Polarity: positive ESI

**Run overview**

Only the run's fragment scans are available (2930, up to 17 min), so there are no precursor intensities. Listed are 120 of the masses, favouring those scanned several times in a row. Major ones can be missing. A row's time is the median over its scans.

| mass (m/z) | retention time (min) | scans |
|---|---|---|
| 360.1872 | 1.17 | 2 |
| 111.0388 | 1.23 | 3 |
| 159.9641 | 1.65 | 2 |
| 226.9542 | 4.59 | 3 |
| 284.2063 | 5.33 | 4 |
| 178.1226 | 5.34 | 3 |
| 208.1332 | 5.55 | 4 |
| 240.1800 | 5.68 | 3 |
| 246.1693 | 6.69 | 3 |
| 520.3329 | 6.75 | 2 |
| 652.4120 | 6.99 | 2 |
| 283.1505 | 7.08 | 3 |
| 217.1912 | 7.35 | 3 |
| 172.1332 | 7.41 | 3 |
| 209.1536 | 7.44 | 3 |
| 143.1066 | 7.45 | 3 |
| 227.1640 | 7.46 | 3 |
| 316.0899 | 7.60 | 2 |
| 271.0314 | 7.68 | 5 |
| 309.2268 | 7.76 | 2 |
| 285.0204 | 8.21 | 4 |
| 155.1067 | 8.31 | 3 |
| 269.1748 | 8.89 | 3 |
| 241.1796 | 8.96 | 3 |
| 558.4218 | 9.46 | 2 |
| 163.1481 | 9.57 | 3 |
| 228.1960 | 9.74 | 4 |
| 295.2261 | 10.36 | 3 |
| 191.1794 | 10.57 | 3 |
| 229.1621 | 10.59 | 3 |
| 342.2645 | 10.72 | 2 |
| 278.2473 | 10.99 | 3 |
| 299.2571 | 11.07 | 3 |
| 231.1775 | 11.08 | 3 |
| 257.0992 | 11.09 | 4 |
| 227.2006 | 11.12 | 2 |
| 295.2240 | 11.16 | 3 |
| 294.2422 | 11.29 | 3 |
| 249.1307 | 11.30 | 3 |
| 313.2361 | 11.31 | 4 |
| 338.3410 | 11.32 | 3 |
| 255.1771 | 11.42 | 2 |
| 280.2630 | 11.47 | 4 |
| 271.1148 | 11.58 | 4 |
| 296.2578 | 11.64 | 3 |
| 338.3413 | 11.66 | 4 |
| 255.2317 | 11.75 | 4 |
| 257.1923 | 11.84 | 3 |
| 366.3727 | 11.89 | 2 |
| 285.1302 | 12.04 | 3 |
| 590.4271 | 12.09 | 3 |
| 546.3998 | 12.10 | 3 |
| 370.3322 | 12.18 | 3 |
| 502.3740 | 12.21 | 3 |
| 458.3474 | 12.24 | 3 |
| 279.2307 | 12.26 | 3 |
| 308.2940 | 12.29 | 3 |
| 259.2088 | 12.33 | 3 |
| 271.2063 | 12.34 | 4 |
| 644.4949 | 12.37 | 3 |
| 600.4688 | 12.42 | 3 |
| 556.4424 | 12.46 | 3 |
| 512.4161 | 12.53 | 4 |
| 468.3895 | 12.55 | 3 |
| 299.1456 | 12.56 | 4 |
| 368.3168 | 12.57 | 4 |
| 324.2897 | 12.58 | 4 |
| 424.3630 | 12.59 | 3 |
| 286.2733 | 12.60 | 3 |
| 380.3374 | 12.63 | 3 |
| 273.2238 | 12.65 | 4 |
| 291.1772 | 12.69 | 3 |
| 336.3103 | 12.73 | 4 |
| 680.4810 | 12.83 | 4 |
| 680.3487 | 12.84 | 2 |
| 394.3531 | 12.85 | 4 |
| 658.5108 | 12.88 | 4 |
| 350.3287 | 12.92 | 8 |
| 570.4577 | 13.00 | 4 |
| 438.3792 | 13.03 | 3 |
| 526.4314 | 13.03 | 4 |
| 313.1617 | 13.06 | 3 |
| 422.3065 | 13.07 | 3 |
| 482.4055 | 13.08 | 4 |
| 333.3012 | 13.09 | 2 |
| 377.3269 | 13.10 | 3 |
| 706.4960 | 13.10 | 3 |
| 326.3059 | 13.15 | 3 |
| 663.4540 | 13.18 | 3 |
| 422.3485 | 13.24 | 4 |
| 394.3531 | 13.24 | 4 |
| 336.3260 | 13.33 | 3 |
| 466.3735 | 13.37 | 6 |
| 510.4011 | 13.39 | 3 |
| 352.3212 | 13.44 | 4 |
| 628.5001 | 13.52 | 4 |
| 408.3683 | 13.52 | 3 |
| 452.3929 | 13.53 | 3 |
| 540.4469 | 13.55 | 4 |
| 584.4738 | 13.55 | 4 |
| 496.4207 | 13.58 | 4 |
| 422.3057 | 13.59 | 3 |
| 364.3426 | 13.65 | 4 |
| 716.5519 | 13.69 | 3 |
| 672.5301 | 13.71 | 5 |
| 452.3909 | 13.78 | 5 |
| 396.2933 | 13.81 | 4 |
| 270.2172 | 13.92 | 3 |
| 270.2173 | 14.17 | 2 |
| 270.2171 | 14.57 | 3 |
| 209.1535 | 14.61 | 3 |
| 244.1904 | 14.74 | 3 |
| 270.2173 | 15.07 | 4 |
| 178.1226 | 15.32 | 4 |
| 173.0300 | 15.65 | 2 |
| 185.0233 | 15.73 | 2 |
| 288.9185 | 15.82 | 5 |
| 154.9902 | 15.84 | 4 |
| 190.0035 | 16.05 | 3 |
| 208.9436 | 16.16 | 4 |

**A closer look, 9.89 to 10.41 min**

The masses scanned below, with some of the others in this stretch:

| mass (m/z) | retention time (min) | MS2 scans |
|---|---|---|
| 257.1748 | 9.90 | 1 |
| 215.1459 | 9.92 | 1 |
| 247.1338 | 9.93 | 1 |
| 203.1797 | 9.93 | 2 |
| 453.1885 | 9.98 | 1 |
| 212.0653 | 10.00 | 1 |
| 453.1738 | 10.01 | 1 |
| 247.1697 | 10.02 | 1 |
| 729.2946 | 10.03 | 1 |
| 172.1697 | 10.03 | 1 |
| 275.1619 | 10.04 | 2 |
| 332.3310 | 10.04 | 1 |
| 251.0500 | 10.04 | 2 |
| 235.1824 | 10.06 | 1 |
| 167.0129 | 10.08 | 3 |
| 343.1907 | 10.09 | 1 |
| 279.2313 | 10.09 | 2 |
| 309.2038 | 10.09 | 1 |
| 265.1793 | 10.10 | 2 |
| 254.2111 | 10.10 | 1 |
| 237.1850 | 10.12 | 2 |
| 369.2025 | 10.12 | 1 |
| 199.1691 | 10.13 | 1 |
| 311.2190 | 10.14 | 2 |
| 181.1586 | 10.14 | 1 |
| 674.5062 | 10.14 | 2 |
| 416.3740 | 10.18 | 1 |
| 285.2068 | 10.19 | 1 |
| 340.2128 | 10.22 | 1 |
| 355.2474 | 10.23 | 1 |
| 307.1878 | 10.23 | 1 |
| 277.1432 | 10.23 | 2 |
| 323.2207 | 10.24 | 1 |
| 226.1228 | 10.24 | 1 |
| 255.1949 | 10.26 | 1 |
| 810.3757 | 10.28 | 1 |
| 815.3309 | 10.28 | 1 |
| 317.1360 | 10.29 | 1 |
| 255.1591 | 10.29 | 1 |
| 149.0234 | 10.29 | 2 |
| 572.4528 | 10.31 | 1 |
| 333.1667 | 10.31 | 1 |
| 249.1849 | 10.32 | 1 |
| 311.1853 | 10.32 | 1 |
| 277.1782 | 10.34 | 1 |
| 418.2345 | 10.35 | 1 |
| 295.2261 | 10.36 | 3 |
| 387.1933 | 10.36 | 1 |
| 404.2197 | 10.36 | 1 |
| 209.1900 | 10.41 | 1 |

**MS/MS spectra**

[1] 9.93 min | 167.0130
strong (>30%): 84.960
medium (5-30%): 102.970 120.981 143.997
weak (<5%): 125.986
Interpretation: Likely inorganic or metal-containing ion. Confidence 0.80.

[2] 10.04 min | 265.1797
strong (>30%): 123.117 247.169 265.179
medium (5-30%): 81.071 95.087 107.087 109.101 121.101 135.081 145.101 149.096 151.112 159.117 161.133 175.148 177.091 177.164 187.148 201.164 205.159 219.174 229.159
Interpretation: The ion is C16H25O3+. Confidence 1.00.
Annotated peaks:
109.101 C8H13+
121.101 C9H13+
123.117 C9H15+
135.081 C9H11O+
145.101 C11H13+
149.096 C10H13O+
151.112 C10H15O+
159.117 C12H15+
161.133 C12H17+
175.148 C13H19+ (C3H6O3 lost)
177.091 C11H13O2+ (C5H12O lost)
177.164 C13H21+ (C3H4O3 lost)
187.148 C14H19+ (C2H6O3 lost)
201.164 C15H21+ (CH2O2 + H2O lost)
205.159 C14H21O+ (C2H4O2 lost)
219.174 C15H23O+ (CH2O2 lost)
229.159 C16H21O+ (2 H2O lost)
247.169 C16H23O2+ (H2O lost)
265.179 C16H25O3+ (precursor)

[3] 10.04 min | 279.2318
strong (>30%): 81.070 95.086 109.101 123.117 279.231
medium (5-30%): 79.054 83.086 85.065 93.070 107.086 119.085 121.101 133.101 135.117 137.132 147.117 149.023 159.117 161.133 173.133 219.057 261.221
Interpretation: The ion is C18H31O2+. Confidence 1.00.
Annotated peaks:
79.054 C6H7+
81.070 C6H9+
83.086 C6H11+
85.065 C5H9O+
93.070 C7H9+
95.086 C7H11+
107.086 C8H11+
109.101 C8H13+
119.085 C9H11+
121.101 C9H13+
123.117 C9H15+
133.101 C10H13+
135.117 C10H15+
137.132 C10H17+
147.117 C11H15+
161.133 C12H17+
261.221 C18H29O+ (H2O lost)
279.231 C18H31O2+ (precursor)

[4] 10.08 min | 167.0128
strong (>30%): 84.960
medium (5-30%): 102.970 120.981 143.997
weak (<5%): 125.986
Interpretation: Likely inorganic or metal-containing ion. Confidence 0.80.

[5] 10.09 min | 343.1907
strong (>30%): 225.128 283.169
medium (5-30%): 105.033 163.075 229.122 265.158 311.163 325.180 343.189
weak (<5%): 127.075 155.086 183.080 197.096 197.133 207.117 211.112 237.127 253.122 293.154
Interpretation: The ion is C21H27O4+. Confidence 1.00. Class: Prenol lipids.
Annotated peaks:
105.033 C7H5O+
163.075 C10H11O2+
211.112 C15H15O+
225.128 C16H17O+
229.122 C15H17O2+
265.158 C19H21O+ (C2H6O3 lost)
283.169 C19H23O2+ (C2H4O2 lost)
293.154 C20H21O2+
311.163 C20H23O3+ (CH4O lost)
325.180 C21H25O3+ (H2O lost)
343.189 C21H27O4+ (precursor)

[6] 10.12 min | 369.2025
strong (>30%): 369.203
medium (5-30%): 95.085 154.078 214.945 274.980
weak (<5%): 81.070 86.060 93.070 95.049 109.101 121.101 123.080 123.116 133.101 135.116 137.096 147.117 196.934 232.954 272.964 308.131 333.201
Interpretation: By mass alone: 147.117 C11H15+, 137.096 C9H13O+, 135.116 C10H15+, 133.101 C10H13+, 123.116 C9H15+, 121.101 C9H13+, 109.101 C8H13+, 95.085 C7H11+, 93.070 C7H9+, 86.060 C4H8NO+, 81.070 C6H9+.

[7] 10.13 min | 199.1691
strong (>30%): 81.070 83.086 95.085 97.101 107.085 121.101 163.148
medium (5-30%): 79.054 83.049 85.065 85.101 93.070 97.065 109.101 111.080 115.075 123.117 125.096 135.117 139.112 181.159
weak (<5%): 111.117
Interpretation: Tentatively 5-Dodecanolide, CCCCCCCC1CCCC(=O)O1 (C12H22O2, [M+H]+). Confidence 0.70. Class: Lactones.
Ranked candidates for C12H22O2 [M+H]+:
5-Dodecanolide, CCCCCCCC1CCCC(=O)O1 (0.70)
gamma-Dodecalactone, CCCCCCCCC1CCC(=O)O1 (0.05)
7-Hexyloxepan-2-one, CCCCCCC1CCCCC(=O)O1 (0.05)
not listed (0.20)
Annotated peaks:
79.054 C6H7+
81.070 C6H9+
83.049 C5H7O+
83.086 C6H11+
85.065 C5H9O+
85.101 C6H13+
93.070 C7H9+
95.085 C7H11+
97.065 C6H9O+
97.101 C7H13+
107.085 C8H11+
109.101 C8H13+ (C4H10O2 lost)
111.080 C7H11O+ (C5H12O lost)
111.117 C8H15+ (C4H8O2 lost)
115.075 C6H11O2+ (C6H12 lost)
121.101 C9H13+
123.117 C9H15+ (C3H8O2 lost)
125.096 C8H13O+ (C4H10O lost)
135.117 C10H15+
139.112 C9H15O+ (C3H8O lost)
163.148 C12H19+ (2 H2O lost)
181.159 C12H21O+ (H2O lost)

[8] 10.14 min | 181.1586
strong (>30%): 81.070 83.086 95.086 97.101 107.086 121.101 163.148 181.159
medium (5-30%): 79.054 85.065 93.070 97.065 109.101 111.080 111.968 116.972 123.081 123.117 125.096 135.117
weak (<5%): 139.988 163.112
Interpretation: Appears at about the same time as scan 7, and together they fit one molecule, C12H22O2, as [M+H]+ there and [M+H-H2O]+ here. The ion is then C12H21O+.
Annotated peaks:
79.054 C6H7+
81.070 C6H9+
83.086 C6H11+ (C6H10O lost)
85.065 C5H9O+ (C7H12 lost)
93.070 C7H9+ (C5H12O lost)
95.086 C7H11+ (C5H10O lost)
97.065 C6H9O+ (C6H12 lost)
97.101 C7H13+ (C5H8O lost)
107.086 C8H11+ (C4H10O lost)
109.101 C8H13+ (C4H8O lost)
111.080 C7H11O+ (C5H10 lost)
121.101 C9H13+ (C3H8O lost)
123.081 C8H11O+ (C4H10 lost)
123.117 C9H15+ (C3H6O lost)
125.096 C8H13O+ (C4H8 lost)
135.117 C10H15+ (C2H6O lost)
163.148 C12H19+ (H2O lost)
181.159 C12H21O+ (precursor)

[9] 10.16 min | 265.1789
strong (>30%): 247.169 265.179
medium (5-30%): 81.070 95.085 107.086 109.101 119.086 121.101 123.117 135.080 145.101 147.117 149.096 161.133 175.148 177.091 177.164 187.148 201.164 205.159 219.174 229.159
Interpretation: The ion is C16H25O3+. Confidence 1.00.
Annotated peaks:
81.070 C6H9+
95.085 C7H11+
107.086 C8H11+
109.101 C8H13+
119.086 C9H11+
121.101 C9H13+
123.117 C9H15+
135.080 C9H11O+
145.101 C11H13+
147.117 C11H15+
149.096 C10H13O+
161.133 C12H17+
175.148 C13H19+ (C3H6O3 lost)
177.091 C11H13O2+ (C5H12O lost)
177.164 C13H21+ (C3H4O3 lost)
187.148 C14H19+ (C2H6O3 lost)
201.164 C15H21+ (CH2O2 + H2O lost)
205.159 C14H21O+ (C2H4O2 lost)
219.174 C15H23O+ (CH2O2 lost)
229.159 C16H21O+ (2 H2O lost)
247.169 C16H23O2+ (H2O lost)
265.179 C16H25O3+ (precursor)

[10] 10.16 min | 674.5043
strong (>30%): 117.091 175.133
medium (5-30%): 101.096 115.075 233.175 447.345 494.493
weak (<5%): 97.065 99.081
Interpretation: Likely PPG (11), CC(O)COC(C)COC(C)COC(C)COC(C)COC(C)COC(C)COC(C)COC(C)COC(C)COC(C)CO (C33H68O12, [M+NH4]+). Confidence 0.71. Class: Organooxygen compounds.
Ranked candidates for C33H68O12 [M+NH4]+:
PPG (11), CC(O)COC(C)COC(C)COC(C)COC(C)COC(C)COC(C)COC(C)COC(C)COC(C)COC(C)CO (0.71)
not listed (0.29)
Annotated peaks:
99.081 C6H11O+
101.096 C6H13O+
115.075 C6H11O2+
117.091 C6H13O2+
175.133 C9H19O3+
233.175 C12H25O4+
494.493 C32H64NO2+

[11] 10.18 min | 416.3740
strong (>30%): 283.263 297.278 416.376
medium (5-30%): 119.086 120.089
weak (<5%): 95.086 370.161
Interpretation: Ranked ion formulas (unconfirmed): C24H50NO4+ 0.86. Assuming C24H50NO4+: assigned ions: 297.278 C19H37O2+, 283.263 C18H35O2+, 119.086 C9H11+.

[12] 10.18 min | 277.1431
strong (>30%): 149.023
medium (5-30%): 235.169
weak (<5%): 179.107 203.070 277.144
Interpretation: The ion is C16H21O4+. Confidence 0.98.
Annotated peaks:
149.023 C8H5O3+
277.144 C16H21O4+ (precursor)

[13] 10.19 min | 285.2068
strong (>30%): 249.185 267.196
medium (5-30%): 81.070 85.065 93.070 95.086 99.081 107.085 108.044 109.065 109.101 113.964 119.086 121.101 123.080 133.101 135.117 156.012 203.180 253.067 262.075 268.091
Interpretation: The ion is C16H29O4+. Confidence 1.00.
Annotated peaks:
81.070 C6H9+
85.065 C5H9O+
93.070 C7H9+
95.086 C7H11+
99.081 C6H11O+
107.085 C8H11+
109.065 C7H9O+
109.101 C8H13+
119.086 C9H11+
121.101 C9H13+
123.080 C8H11O+
133.101 C10H13+
135.117 C10H15+
203.180 C15H23+
249.185 C16H25O2+ (2 H2O lost)
267.196 C16H27O3+ (H2O lost)

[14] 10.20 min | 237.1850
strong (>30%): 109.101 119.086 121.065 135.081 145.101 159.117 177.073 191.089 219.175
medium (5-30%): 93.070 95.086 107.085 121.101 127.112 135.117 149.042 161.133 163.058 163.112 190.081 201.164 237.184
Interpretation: The ion is C15H25O2+. Confidence 1.00.
Annotated peaks:
93.070 C7H9+
95.086 C7H11+
107.085 C8H11+
109.101 C8H13+
119.086 C9H11+
121.065 C8H9O+
121.101 C9H13+
127.112 C8H15O+
135.081 C9H11O+
135.117 C10H15+
159.117 C12H15+
161.133 C12H17+ (C3H8O2 lost)
163.112 C11H15O+ (C4H10O lost)
201.164 C15H21+ (2 H2O lost)
219.175 C15H23O+ (H2O lost)
237.184 C15H25O2+ (precursor)

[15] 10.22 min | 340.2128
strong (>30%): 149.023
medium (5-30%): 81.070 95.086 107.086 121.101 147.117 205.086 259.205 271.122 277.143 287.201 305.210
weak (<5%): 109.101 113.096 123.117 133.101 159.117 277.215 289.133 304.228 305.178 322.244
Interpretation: Ion C18H30NO5+, likely [M+NH4]+ of C18H26O5; structure open. Confidence 0.90. Class: Benzene and substituted derivatives.
Annotated peaks:
81.070 C6H9+
95.086 C7H11+
107.086 C8H11+
113.096 C7H13O+
121.101 C9H13+
147.117 C11H15+
149.023 C8H5O3+
277.143 C16H21O4+

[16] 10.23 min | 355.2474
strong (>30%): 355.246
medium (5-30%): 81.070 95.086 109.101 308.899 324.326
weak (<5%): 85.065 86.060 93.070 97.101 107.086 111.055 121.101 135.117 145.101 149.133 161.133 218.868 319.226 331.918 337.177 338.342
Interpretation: Neutral losses: 2 H2O to 319.226. By mass alone: 161.133 C12H17+, 149.133 C11H17+, 145.101 C11H13+, 135.117 C10H15+, 121.101 C9H13+, 111.055 C5H7N2O+, 109.101 C8H13+, 107.086 C8H11+, 97.101 C7H13+, 95.086 C7H11+, 93.070 C7H9+, 86.060 C4H8NO+, 85.065 C5H9O+, 81.070 C6H9+.

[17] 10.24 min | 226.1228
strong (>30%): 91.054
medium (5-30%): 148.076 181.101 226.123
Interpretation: The ion is C15H16NO+. Confidence 1.00.
Annotated peaks:
91.054 C7H7+
148.076 C9H10NO+ (C6H6 lost)
181.101 C14H13+ (CH3NO lost)
226.123 C15H16NO+ (precursor)

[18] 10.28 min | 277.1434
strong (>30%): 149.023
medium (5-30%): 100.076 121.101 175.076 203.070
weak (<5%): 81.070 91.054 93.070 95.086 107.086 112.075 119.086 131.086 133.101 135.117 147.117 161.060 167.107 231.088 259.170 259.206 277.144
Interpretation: The ion is C16H21O4+. Confidence 1.00.
Annotated peaks:
95.086 C7H11+
121.101 C9H13+
149.023 C8H5O3+
175.076 C11H11O2+
203.070 C12H11O3+ (C4H10O lost)
277.144 C16H21O4+ (precursor)

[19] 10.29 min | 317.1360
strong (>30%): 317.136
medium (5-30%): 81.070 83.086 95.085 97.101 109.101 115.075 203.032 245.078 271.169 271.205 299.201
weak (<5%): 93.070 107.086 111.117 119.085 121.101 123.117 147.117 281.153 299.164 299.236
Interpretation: Ion C16H22NaO5+, likely [M+Na]+ of C16H22O5; structure open. Confidence 0.84.
Annotated peaks:
81.070 C6H9+
83.086 C6H11+
93.070 C7H9+
95.085 C7H11+
97.101 C7H13+
107.086 C8H11+
109.101 C8H13+
111.117 C8H15+
115.075 C6H11O2+
119.085 C9H11+
121.101 C9H13+
123.117 C9H15+
147.117 C11H15+
203.032 C9H8NaO4+
245.078 C12H14NaO4+ (C4H8O lost)
317.136 C16H22NaO5+ (precursor)

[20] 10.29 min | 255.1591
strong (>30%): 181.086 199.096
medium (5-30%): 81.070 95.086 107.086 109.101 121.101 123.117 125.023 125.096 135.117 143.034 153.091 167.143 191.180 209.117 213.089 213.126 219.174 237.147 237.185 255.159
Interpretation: The ion is C14H23O4+. Confidence 1.00.
Annotated peaks:
81.070 C6H9+
95.086 C7H11+
107.086 C8H11+
109.101 C8H13+
121.101 C9H13+
123.117 C9H15+
125.023 C6H5O3+
125.096 C8H13O+
135.117 C10H15+
143.034 C6H7O4+
153.091 C9H13O2+
167.143 C11H19O+ (C3H4O3 lost)
181.086 C10H13O3+ (C4H10O lost)
199.096 C10H15O4+ (C4H8 lost)
209.117 C12H17O3+ (C2H6O lost)
237.147 C14H21O3+ (H2O lost)
255.159 C14H23O4+ (precursor)

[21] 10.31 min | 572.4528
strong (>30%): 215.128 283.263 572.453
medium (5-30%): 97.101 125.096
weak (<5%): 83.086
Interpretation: Tentative composition C32H62NO7+. Confidence 0.67.
Ranked candidates for C32H62NO7 [M]+:
CCCCCCCCCCCCCCCC(=O)OCC[N+](C)(CCO)CCOC(=O)CCCCCCCC(=O)O (in silico) (0.14)
not listed (0.86)
Annotated peaks:
97.101 C7H13+
125.096 C8H13O+
215.128 C11H19O4+
283.263 C18H35O2+
572.453 C32H62NO7+ (precursor)

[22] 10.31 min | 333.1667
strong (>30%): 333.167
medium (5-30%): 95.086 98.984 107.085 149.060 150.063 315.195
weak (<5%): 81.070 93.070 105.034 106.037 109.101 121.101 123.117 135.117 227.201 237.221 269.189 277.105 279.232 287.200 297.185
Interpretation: Tentative composition C17H26NaO5+. Confidence 0.77.
Annotated peaks:
81.070 C6H9+
93.070 C7H9+
95.086 C7H11+
105.034 C7H5O+
107.085 C8H11+
109.101 C8H13+
121.101 C9H13+
123.117 C9H15+
135.117 C10H15+
149.060 C9H9O2+
277.105 C13H18NaO5+ (C4H8 lost)
333.167 C17H26NaO5+ (precursor)

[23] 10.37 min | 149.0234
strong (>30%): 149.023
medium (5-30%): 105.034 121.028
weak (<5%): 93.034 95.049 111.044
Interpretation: The ion is C8H5O3+. Confidence 1.00.
Annotated peaks:
93.034 C6H5O+ (C2O2 lost)
105.034 C7H5O+ (CO2 lost)
121.028 C7H5O2+ (CO lost)
149.023 C8H5O3+ (precursor)

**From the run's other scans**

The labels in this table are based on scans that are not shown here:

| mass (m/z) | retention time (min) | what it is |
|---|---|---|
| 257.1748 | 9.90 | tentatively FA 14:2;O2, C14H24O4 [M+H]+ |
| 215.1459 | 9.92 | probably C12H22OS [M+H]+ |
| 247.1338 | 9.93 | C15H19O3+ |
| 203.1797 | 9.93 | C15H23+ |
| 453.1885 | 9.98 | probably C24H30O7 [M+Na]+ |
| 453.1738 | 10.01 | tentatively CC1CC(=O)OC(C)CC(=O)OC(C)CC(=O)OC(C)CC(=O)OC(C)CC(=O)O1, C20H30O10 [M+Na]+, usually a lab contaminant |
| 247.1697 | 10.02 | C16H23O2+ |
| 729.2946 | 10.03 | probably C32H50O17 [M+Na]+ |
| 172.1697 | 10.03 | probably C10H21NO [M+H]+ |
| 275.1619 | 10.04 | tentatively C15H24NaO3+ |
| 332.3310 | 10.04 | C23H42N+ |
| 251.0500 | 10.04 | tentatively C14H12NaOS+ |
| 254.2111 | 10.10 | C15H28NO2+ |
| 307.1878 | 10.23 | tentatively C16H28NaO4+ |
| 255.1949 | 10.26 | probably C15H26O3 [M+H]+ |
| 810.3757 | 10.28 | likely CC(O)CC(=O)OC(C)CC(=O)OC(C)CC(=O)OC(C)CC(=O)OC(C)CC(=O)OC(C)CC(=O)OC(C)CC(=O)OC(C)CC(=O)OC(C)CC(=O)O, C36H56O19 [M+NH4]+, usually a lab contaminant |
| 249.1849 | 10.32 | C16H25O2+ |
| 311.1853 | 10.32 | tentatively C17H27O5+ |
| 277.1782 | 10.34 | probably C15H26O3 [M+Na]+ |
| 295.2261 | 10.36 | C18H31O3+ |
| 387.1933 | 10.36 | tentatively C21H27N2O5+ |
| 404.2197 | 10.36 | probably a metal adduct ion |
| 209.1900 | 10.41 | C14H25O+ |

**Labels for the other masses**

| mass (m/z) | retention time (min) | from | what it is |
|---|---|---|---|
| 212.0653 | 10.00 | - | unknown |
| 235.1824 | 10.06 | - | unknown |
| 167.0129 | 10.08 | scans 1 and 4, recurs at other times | probably an inorganic or metal-containing ion (perhaps background, or a peak's tail) |
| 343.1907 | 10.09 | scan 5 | C21H27O4+ |
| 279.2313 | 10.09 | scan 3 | C18H31O2+ |
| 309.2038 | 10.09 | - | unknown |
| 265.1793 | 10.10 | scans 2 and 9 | C16H25O3+ |
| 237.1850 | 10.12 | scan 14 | C15H25O2+ |
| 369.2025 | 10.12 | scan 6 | unknown |
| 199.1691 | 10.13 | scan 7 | tentatively 5-Dodecanolide, C12H22O2 [M+H]+ |
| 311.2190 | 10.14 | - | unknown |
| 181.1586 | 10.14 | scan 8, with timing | probably [M+H-H2O]+ of the molecule that gives 199.1691 (tentatively 5-Dodecanolide) |
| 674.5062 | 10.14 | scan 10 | likely PPG (11), C33H68O12 [M+NH4]+, usually a lab contaminant |
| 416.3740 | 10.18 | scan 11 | unknown |
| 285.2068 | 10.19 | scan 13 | C16H29O4+ |
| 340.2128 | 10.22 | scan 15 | probably C18H26O5 [M+NH4]+ |
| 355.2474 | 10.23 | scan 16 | unknown |
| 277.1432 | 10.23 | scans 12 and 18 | C16H21O4+ |
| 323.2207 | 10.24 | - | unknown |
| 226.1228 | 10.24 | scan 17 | C15H16NO+ |
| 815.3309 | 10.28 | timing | probably [M+Na]+ of the molecule that gives 810.3757 (C36H56O19), usually a lab contaminant |
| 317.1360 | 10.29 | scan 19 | probably C16H22O5 [M+Na]+ |
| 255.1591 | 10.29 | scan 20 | C14H23O4+ |
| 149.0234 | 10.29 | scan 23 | C8H5O3+ |
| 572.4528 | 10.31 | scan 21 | tentatively C32H62NO7+ |
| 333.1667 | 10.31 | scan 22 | tentatively C17H26NaO5+ |
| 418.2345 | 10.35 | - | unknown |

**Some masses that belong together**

- At 10.13 min, 2 masses probably come from one molecule, tentatively 5-Dodecanolide (C12H22O2): 199.1691 [M+H]+ and 181.1586 [M+H-H2O]+.
- At 10.28 min, 2 masses probably come from one molecule, likely CC(O)CC(=O)OC(C)CC(=O)OC(C)CC(=O)OC(C)CC(=O)OC(C)CC(=O)OC(C)CC(=O)OC(C)CC(=O)OC(C)CC(=O)OC(C)CC(=O)O (C36H56O19), usually a lab contaminant: 810.3757 [M+NH4]+ and 815.3309 [M+Na]+.